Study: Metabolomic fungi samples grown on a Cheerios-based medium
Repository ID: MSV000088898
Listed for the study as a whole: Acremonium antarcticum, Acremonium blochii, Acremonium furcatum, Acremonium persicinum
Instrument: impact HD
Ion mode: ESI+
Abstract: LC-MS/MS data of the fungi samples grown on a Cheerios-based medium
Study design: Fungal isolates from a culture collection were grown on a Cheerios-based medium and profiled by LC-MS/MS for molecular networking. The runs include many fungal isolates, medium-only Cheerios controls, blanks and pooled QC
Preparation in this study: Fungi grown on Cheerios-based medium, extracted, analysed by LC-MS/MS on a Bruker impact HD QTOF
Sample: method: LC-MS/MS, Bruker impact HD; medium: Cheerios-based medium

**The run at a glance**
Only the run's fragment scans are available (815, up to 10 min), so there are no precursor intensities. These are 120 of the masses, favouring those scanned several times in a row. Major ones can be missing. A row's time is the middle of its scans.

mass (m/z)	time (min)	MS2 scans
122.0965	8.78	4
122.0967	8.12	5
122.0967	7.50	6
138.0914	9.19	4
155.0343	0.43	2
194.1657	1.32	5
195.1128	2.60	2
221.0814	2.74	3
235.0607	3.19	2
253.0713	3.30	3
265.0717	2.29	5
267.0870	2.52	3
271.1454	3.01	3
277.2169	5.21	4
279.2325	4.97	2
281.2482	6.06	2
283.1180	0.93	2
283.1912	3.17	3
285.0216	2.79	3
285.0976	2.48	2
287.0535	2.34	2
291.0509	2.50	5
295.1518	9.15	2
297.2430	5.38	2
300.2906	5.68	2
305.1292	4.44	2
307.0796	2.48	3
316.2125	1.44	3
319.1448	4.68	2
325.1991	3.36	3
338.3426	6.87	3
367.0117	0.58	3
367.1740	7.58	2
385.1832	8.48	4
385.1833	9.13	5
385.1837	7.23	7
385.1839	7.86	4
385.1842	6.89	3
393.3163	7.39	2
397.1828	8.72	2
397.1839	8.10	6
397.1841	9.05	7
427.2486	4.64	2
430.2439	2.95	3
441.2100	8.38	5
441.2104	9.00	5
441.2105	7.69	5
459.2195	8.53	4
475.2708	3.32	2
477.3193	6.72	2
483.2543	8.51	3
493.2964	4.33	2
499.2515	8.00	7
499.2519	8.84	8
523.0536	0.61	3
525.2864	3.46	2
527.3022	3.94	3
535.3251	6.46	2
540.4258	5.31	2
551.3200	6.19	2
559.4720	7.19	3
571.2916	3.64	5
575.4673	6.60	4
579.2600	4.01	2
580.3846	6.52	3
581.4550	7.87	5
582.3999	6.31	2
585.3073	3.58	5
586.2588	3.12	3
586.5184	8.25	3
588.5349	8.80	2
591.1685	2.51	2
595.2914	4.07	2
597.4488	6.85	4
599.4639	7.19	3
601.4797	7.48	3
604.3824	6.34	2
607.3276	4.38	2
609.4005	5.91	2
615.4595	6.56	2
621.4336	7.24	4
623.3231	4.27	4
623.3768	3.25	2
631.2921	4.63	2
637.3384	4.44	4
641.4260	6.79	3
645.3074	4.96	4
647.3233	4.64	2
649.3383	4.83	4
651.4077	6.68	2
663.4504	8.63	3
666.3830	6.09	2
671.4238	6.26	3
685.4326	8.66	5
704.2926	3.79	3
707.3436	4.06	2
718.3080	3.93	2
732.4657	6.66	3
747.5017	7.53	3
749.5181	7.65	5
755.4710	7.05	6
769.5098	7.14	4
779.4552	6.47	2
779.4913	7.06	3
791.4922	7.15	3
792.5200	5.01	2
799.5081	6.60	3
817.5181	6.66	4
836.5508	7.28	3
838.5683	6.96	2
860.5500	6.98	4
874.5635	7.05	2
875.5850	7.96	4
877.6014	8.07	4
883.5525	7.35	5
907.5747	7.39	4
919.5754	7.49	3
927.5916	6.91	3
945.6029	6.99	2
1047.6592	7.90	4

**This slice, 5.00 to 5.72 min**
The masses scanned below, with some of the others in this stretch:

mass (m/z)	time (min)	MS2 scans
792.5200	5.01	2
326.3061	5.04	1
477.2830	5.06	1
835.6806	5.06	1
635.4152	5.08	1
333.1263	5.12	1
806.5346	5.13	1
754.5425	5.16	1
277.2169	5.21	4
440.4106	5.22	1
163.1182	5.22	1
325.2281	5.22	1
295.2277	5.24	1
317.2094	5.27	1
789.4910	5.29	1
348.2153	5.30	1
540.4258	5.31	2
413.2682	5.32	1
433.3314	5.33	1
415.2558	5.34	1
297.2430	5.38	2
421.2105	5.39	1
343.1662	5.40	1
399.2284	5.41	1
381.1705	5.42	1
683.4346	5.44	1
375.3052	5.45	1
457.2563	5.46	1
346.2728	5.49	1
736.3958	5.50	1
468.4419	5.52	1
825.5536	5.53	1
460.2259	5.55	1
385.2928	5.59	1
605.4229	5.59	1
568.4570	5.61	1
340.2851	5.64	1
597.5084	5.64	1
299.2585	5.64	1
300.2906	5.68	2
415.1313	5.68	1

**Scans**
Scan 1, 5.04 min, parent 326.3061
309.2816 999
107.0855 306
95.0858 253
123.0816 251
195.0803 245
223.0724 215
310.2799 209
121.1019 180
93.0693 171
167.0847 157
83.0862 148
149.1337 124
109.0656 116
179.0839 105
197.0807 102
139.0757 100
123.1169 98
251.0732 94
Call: The ion is C20H40NO2+.

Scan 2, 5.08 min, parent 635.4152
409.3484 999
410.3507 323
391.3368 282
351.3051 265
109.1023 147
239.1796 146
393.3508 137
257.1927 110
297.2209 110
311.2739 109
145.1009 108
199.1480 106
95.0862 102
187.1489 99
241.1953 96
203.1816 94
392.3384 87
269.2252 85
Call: Low-mass fragments fit 95.0862 C7H11+.

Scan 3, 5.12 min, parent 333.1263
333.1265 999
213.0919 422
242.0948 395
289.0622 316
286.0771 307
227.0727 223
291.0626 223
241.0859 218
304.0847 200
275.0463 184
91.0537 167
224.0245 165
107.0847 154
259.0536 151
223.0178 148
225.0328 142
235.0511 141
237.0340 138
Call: Tentative composition C19H22ClO3+.

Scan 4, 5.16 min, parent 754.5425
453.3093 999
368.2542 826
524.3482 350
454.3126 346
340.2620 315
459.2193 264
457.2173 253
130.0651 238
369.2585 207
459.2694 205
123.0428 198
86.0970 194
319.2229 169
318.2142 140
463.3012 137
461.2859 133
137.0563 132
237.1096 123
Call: Low-mass fragments fit 130.0651 C9H8N+, 86.0970 C5H12N+. Commonly read as 130.0651 (indole methylene), 86.0970 (leucine or isoleucine immonium), though other structures fit.

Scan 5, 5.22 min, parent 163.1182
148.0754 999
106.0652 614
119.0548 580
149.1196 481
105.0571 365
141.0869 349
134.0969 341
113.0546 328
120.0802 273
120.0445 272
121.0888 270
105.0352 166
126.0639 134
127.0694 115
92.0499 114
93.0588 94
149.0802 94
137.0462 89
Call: Unknown.

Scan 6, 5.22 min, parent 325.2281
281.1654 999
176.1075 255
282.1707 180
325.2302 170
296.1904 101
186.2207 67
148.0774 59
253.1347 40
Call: Tentative composition C21H29N2O+. A better scan would help confirm this. Confidence 0.84.
Peak formulas, by exact mass:
- m/z 176.1075 C11H14NO+
- m/z 253.1347 C16H17N2O+ (loss of C5H12)
- m/z 281.1654 C18H21N2O+ (loss of C3H8)
- m/z 325.2302 C21H29N2O+ (precursor)

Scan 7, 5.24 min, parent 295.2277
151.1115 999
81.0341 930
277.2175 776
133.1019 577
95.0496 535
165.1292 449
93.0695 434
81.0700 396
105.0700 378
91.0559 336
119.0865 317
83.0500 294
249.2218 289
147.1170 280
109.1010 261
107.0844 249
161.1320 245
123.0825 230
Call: Ion C18H31O3+, likely [M+H]+ of C18H30O3; structure open. Confidence 0.97. Likely class: Fatty Acyls.
Peak formulas, by exact mass:
- m/z 81.0341 C5H5O+
- m/z 81.0700 C6H9+
- m/z 83.0500 C5H7O+
- m/z 93.0695 C7H9+
- m/z 95.0496 C6H7O+
- m/z 105.0700 C8H9+
- m/z 109.1010 C8H13+
- m/z 119.0865 C9H11+
- m/z 133.1019 C10H13+
- m/z 147.1170 C11H15+
- m/z 151.1115 C10H15O+
- m/z 161.1320 C12H17+
- m/z 249.2218 C17H29O+ (loss of CH2O2)
- m/z 277.2175 C18H29O2+ (loss of H2O)

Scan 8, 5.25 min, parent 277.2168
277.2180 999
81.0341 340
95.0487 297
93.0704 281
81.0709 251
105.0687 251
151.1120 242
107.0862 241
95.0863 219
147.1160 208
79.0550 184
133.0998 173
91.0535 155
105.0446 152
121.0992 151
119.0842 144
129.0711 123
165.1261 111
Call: Elutes with scan 7, and the two masses fit one molecule, C18H30O3, as [M+H]+ there and [M+H-H2O]+ here. The ion is then C18H29O2+.
Peak formulas, by exact mass:
- m/z 79.0550 C6H7+
- m/z 81.0341 C5H5O+
- m/z 81.0709 C6H9+
- m/z 91.0535 C7H7+
- m/z 93.0704 C7H9+
- m/z 95.0487 C6H7O+
- m/z 95.0863 C7H11+
- m/z 107.0862 C8H11+
- m/z 129.0711 C10H9+
- m/z 151.1120 C10H15O+
- m/z 277.2180 C18H29O2+ (precursor)

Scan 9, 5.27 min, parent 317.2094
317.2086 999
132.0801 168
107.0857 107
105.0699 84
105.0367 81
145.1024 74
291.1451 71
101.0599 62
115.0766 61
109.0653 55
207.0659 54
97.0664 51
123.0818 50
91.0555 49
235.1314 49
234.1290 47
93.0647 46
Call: Appears at about the same time as scan 7, and together they fit one molecule, C18H30O3, as [M+H]+ there and [M+Na]+ here. That would make the ion C18H30NaO3+.

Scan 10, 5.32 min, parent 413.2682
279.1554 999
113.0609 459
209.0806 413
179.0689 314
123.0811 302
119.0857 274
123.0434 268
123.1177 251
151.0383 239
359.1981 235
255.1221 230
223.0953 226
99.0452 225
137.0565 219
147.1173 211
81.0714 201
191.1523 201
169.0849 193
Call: Low-mass fragments fit 147.1173 C11H15+, 123.1177 C9H15+, 123.0811 C8H11O+, 119.0857 C9H11+.

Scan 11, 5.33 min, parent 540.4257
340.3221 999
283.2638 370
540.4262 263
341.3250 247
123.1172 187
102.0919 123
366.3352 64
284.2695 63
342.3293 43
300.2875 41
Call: Ion C31H58NO6+, likely [M+H]+ of C31H57NO6; structure open. Confidence 0.80. Likely class: Fatty Acyls.
Peak formulas, by exact mass:
- m/z 102.0919 C5H12NO+
- m/z 123.1172 C9H15+
- m/z 283.2638 C18H35O2+
- m/z 340.3221 C21H42NO2+
- m/z 540.4262 C31H58NO6+ (precursor)
Chance of each structure for C31H57NO6 [M+H]+:
- CCCCCCCCCCCCCCCC(=O)OCCN1C(C)(C)CC(OC(=O)CCC(=O)O)CC1(C)C (in silico) (0.23)
- not listed (0.77)

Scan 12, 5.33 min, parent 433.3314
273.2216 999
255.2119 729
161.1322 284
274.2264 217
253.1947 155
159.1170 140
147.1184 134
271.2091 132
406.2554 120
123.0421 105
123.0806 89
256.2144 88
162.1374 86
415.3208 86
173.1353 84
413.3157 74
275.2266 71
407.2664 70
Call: Ion C27H45O4+, likely [M+H]+ of C27H44O4; structure open. A better scan would help confirm this. Confidence 0.78.
Peak formulas, by exact mass:
- m/z 123.0806 C8H11O+
- m/z 159.1170 C12H15+
- m/z 161.1322 C12H17+
- m/z 255.2119 C19H27+
- m/z 273.2216 C19H29O+
- m/z 415.3208 C27H43O3+ (loss of H2O)

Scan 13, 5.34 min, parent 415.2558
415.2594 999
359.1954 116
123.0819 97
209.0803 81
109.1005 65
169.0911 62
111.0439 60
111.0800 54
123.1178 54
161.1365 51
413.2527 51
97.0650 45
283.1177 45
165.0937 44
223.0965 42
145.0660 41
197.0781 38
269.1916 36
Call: Low-mass fragments fit 111.0439 C6H7O2+, 97.0650 C6H9O+.

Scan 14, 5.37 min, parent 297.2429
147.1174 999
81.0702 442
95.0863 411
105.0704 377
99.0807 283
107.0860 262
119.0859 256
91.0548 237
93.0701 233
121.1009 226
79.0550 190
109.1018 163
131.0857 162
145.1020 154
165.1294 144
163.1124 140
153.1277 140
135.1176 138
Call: The ion is C18H33O3+. Confidence 1.00.
Peak formulas, by exact mass:
- m/z 79.0550 C6H7+
- m/z 81.0702 C6H9+
- m/z 91.0548 C7H7+
- m/z 93.0701 C7H9+
- m/z 95.0863 C7H11+
- m/z 99.0807 C6H11O+
- m/z 105.0704 C8H9+
- m/z 107.0860 C8H11+
- m/z 109.1018 C8H13+
- m/z 119.0859 C9H11+
- m/z 121.1009 C9H13+
- m/z 131.0857 C10H11+
- m/z 135.1176 C10H15+
- m/z 145.1020 C11H13+
- m/z 147.1174 C11H15+
- m/z 153.1277 C10H17O+
- m/z 163.1124 C11H15O+

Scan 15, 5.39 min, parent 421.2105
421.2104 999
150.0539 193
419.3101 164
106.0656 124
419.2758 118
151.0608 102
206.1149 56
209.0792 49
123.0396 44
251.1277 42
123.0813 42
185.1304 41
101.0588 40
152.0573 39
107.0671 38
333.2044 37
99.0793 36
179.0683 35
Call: Ion C23H30N2NaO4+, likely [M+Na]+ of C23H30N2O4; structure open. Confidence 0.92. Likely class: Benzene and substituted derivatives. Another ion of the same compound would help confirm this.
Peak formulas, by exact mass:
- m/z 106.0656 C7H8N+
- m/z 123.0813 C8H11O+
- m/z 150.0539 C6H9NNaO2+
- m/z 179.0683 C8H12NaO3+
- m/z 206.1149 C10H17NNaO2+
- m/z 209.0792 C9H14NaO4+
- m/z 251.1277 C14H19O4+
- m/z 421.2104 C23H30N2NaO4+ (precursor)

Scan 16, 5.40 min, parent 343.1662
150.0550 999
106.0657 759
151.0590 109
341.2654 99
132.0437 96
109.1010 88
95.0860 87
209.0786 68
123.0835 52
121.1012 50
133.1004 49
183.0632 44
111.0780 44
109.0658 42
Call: Formula candidates: C19H23N2O4+ 0.63. If right, neutral C19H22N2O4, [M+H]+. If C19H23N2O4+: peaks explained: 150.0550 C8H8NO2+, 121.1012 C9H13+, 109.1010 C8H13+, 109.0658 C7H9O+, 106.0657 C7H8N+, 95.0860 C7H11+.

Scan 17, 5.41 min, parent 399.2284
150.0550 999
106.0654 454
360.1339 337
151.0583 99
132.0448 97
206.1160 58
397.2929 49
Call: Comes out with scan 15, and together they fit one molecule, C23H30N2O4, as [M+Na]+ there and [M+H]+ here. That would make the ion C23H31N2O4+.
Peak formulas, by exact mass:
- m/z 106.0654 C7H8N+
- m/z 132.0448 C8H6NO+
- m/z 150.0550 C8H8NO2+
Chance of each structure for C23H30N2O4 [M+H]+:
- CC(C)(C)OC(=O)Nc1ccc(Cc2ccc(NC(=O)OC(C)(C)C)cc2)cc1 (0.08)
- CC(C)COC(=O)Nc1ccc(Cc2ccc(NC(=O)OCC(C)C)cc2)cc1 (0.06)
- CCCCOC(=O)Nc1ccc(Cc2ccc(NC(=O)OCCCC)cc2)cc1 (0.06)
- not listed (0.80)

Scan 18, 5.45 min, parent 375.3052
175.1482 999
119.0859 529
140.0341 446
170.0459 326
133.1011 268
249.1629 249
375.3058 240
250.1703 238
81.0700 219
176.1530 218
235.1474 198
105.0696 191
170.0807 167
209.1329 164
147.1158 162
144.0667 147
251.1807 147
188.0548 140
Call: Tentative composition C28H39+. Another ion of the same compound would help confirm this. Confidence 0.70.
Peak formulas, by exact mass:
- m/z 81.0700 C6H9+
- m/z 105.0696 C8H9+
- m/z 119.0859 C9H11+
- m/z 133.1011 C10H13+
- m/z 175.1482 C13H19+
- m/z 209.1329 C16H17+
- m/z 251.1807 C19H23+
- m/z 375.3058 C28H39+ (precursor)

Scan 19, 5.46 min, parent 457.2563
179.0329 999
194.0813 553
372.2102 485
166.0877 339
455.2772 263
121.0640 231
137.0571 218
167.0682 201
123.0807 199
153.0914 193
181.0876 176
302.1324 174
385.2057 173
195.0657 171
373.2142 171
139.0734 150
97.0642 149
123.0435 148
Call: Tentative composition C25H38NaO6+. A better scan would help confirm this. Confidence 0.78.
Peak formulas, by exact mass:
- m/z 97.0642 C6H9O+
- m/z 123.0807 C8H11O+
- m/z 137.0571 C6H10NaO2+
- m/z 139.0734 C6H12NaO2+
- m/z 153.0914 C9H13O2+
- m/z 167.0682 C7H12NaO3+
- m/z 179.0329 C7H8NaO4+
- m/z 195.0657 C10H11O4+

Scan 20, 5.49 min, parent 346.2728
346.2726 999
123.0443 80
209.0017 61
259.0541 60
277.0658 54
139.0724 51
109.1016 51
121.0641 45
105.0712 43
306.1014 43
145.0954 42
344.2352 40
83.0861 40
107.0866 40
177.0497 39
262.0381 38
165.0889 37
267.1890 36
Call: The ion is C20H37NNaO2+. Another ion of the same compound would help confirm this.

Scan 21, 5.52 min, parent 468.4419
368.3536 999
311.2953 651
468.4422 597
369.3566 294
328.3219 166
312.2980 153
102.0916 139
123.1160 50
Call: Tentatively CCCCCCCCCCCCCCCCCC(=O)OCCN1C(C)(C)CC(O)CC1(C)C or a related isomer (C29H57NO3, [M+H]+). Confidence 0.63. Likely class: Fatty Acyls.
Peak formulas, by exact mass:
- m/z 102.0916 C5H12NO+
- m/z 311.2953 C20H39O2+
- m/z 328.3219 C20H42NO2+
- m/z 368.3536 C23H46NO2+
- m/z 468.4422 C29H58NO3+ (precursor)

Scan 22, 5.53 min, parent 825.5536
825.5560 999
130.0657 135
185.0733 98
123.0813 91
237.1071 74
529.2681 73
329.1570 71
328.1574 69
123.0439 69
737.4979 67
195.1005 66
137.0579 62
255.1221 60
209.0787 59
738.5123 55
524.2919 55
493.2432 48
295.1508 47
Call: Low-mass fragments fit 130.0657 C9H8N+, 123.0813 C8H11O+. Commonly read as 130.0657 (indole methylene), though other structures fit.

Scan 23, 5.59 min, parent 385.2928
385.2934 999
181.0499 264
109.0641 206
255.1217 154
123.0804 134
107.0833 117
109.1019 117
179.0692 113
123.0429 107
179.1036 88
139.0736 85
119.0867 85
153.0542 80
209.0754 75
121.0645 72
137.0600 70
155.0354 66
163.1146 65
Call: Low-mass fragments fit 123.0804 C8H11O+, 109.1019 C8H13+.

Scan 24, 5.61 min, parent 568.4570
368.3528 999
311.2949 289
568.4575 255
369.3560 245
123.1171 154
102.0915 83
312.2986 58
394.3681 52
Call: Ion C33H62NO6+, likely [M+H]+ of C33H61NO6; structure open. Confidence 0.85.
Peak formulas, by exact mass:
- m/z 102.0915 C5H12NO+
- m/z 123.1171 C9H15+
- m/z 311.2949 C20H39O2+
- m/z 368.3528 C23H46NO2+
- m/z 394.3681 C25H48NO2+
- m/z 568.4575 C33H62NO6+ (precursor)
Chance of each structure for C33H61NO6 [M+H]+:
- CCCCCCCCCCCCCCCCCC(=O)OCCN1C(C)(C)CC(OC(=O)CCC(=O)O)CC1(C)C (in silico) (0.21)
- not listed (0.79)

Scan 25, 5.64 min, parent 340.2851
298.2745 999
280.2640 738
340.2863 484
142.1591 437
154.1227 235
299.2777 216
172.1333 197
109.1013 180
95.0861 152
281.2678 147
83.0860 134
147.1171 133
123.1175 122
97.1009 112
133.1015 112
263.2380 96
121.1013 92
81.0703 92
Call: Ion C20H38NO3+, likely [M+H]+ of C20H37NO3; structure open. Confidence 0.78.
Peak formulas, by exact mass:
- m/z 81.0703 C6H9+
- m/z 83.0860 C6H11+
- m/z 95.0861 C7H11+
- m/z 97.1009 C7H13+
- m/z 109.1013 C8H13+
- m/z 121.1013 C9H13+
- m/z 123.1175 C9H15+
- m/z 133.1015 C10H13+
- m/z 142.1591 C9H20N+
- m/z 147.1171 C11H15+
- m/z 154.1227 C9H16NO+
- m/z 172.1333 C9H18NO2+
- m/z 263.2380 C18H31O+ (loss of C2H7NO2)
- m/z 280.2640 C18H34NO+ (loss of C2H4O2)
- m/z 298.2745 C18H36NO2+ (loss of C2H2O)
- m/z 340.2863 C20H38NO3+ (precursor)

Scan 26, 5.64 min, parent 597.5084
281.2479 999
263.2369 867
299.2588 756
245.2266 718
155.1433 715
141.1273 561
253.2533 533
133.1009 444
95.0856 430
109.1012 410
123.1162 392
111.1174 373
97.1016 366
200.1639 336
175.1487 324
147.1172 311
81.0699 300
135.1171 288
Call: The ion is C36H69O6+. Confidence 0.93. Likely class: Fatty Acyls.
Peak formulas, by exact mass:
- m/z 81.0699 C6H9+
- m/z 95.0856 C7H11+
- m/z 97.1016 C7H13+
- m/z 109.1012 C8H13+
- m/z 111.1174 C8H15+
- m/z 123.1162 C9H15+
- m/z 133.1009 C10H13+
- m/z 135.1171 C10H15+
- m/z 141.1273 C9H17O+
- m/z 147.1172 C11H15+
- m/z 155.1433 C10H19O+
- m/z 175.1487 C13H19+
- m/z 245.2266 C18H29+
- m/z 253.2533 C17H33O+
- m/z 263.2369 C18H31O+
- m/z 281.2479 C18H33O2+
- m/z 299.2588 C18H35O3+

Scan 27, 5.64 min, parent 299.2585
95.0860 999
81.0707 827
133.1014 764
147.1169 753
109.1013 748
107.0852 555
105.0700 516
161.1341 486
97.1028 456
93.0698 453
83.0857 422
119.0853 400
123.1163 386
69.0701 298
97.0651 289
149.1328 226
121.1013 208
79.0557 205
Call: A weak lead: FA 18:1;O, C18H34O3, [M+H]+. Confidence 0.51.
Peak formulas, by exact mass:
- m/z 69.0701 C5H9+
- m/z 81.0707 C6H9+
- m/z 83.0857 C6H11+
- m/z 93.0698 C7H9+
- m/z 95.0860 C7H11+
- m/z 97.0651 C6H9O+
- m/z 105.0700 C8H9+
- m/z 107.0852 C8H11+
- m/z 109.1013 C8H13+
- m/z 119.0853 C9H11+
- m/z 121.1013 C9H13+
- m/z 123.1163 C9H15+
- m/z 133.1014 C10H13+
- m/z 147.1169 C11H15+
- m/z 149.1328 C11H17+

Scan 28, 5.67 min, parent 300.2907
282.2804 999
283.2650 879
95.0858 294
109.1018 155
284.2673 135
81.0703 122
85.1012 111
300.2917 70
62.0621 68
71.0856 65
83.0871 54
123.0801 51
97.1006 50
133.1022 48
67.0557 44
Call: [M+H]+ of C18H37NO2; probably Palmitoylethanolamide, CCCCCCCCCCCCCCCC(=O)NCCO or a near isomer. Confidence 0.73. Likely class: Organonitrogen compounds.
Peak formulas, by exact mass:
- m/z 71.0856 C5H11+
- m/z 81.0703 C6H9+
- m/z 85.1012 C6H13+
- m/z 95.0858 C7H11+
- m/z 97.1006 C7H13+
- m/z 109.1018 C8H13+
- m/z 123.0801 C8H11O+
- m/z 133.1022 C10H13+
- m/z 282.2804 C18H36NO+ (loss of H2O)
- m/z 300.2917 C18H38NO2+ (precursor)

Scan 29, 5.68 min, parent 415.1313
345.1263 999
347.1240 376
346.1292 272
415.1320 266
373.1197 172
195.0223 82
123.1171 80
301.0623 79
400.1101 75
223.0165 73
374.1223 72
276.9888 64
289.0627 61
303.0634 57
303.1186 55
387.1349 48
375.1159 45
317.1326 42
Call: Ion C23H24ClO5+, likely [M+H]+ of C23H23ClO5; structure open. Confidence 0.75.
Peak formulas, by exact mass:
- m/z 123.1171 C9H15+
- m/z 195.0223 C10H8ClO2+
- m/z 223.0165 C11H8ClO3+
- m/z 289.0627 C16H14ClO3+
- m/z 345.1263 C20H22ClO3+ (loss of C3H2O2)
- m/z 415.1320 C23H24ClO5+ (precursor)
Chance of each structure for C23H23ClO5 [M+H]+:
- Rubrorotiorin, CCC(C)C=C(C)C=CC1=CC2=C(Cl)C(=O)C3(C)OC(=O)C(C(C)=O)=C3C2=CO1 (0.35)
- CCC(C)C=C(C)C=CC1=CC2=C(Cl)C3=C(C(C)=O)C(=O)OC3(C)C(=O)C2=CO1 (0.16)
- not listed (0.49)

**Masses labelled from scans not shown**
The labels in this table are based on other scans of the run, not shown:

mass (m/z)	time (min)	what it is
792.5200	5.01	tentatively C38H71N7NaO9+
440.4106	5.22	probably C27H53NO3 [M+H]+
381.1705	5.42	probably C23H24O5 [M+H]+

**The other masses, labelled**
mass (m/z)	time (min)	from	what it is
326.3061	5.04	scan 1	probably C20H40NO2+
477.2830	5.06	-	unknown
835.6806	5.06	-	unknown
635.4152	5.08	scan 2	unknown
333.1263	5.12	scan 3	tentatively C19H22ClO3+
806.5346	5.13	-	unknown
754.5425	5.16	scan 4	unknown
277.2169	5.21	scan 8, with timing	probably [M+H-H2O]+ of the molecule that gives 295.2277 (C18H30O3)
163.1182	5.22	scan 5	unknown
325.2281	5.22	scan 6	tentatively C21H29N2O+
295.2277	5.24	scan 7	probably C18H30O3 [M+H]+
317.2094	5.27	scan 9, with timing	probably [M+Na]+ of the molecule that gives 295.2277 (C18H30O3)
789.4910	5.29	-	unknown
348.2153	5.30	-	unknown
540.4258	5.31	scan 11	probably C31H57NO6 [M+H]+
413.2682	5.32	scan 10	unknown
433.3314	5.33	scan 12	probably C27H44O4 [M+H]+
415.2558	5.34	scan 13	unknown
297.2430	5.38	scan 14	C18H33O3+
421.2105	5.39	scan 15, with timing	probably [M+Na]+ of the molecule that gives 399.2284 (C23H30N2O4)
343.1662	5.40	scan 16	unknown
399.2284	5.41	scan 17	probably C23H30N2O4 [M+H]+
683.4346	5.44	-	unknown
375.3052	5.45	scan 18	tentatively C28H39+
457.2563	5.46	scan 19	tentatively C25H38NaO6+
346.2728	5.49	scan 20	probably C20H37NNaO2+
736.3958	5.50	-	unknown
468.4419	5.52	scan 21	tentatively CCCCCCCCCCCCCCCCCC(=O)OCCN1C(C)(C)CC(O)CC1(C)C or an isomer, C29H57NO3 [M+H]+, usually a lab contaminant
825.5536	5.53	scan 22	unknown
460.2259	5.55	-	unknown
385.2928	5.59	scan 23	unknown
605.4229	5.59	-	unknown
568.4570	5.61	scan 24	probably C33H61NO6 [M+H]+
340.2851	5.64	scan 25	probably C20H37NO3 [M+H]+
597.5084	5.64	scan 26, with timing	probably [2M+H]+ of the molecule that gives 299.2585 (tentatively FA 18:1;O)
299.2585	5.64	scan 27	tentatively FA 18:1;O, C18H34O3 [M+H]+
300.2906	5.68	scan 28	likely Palmitoylethanolamide or an isomer, C18H37NO2 [M+H]+
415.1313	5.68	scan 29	probably C23H23ClO5 [M+H]+

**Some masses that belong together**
- At 5.24 min, 3 masses probably come from one molecule, C18H30O3: 295.2277 [M+H]+, 317.2094 [M+Na]+ and 277.2169 [M+H-H2O]+.
- At 5.41 min, 2 masses probably come from one molecule, C23H30N2O4: 399.2284 [M+H]+ and 421.2105 [M+Na]+.
- At 5.64 min, 2 masses probably come from one molecule, tentatively FA 18:1;O (C18H34O3): 299.2585 [M+H]+ and 597.5084 [2M+H]+.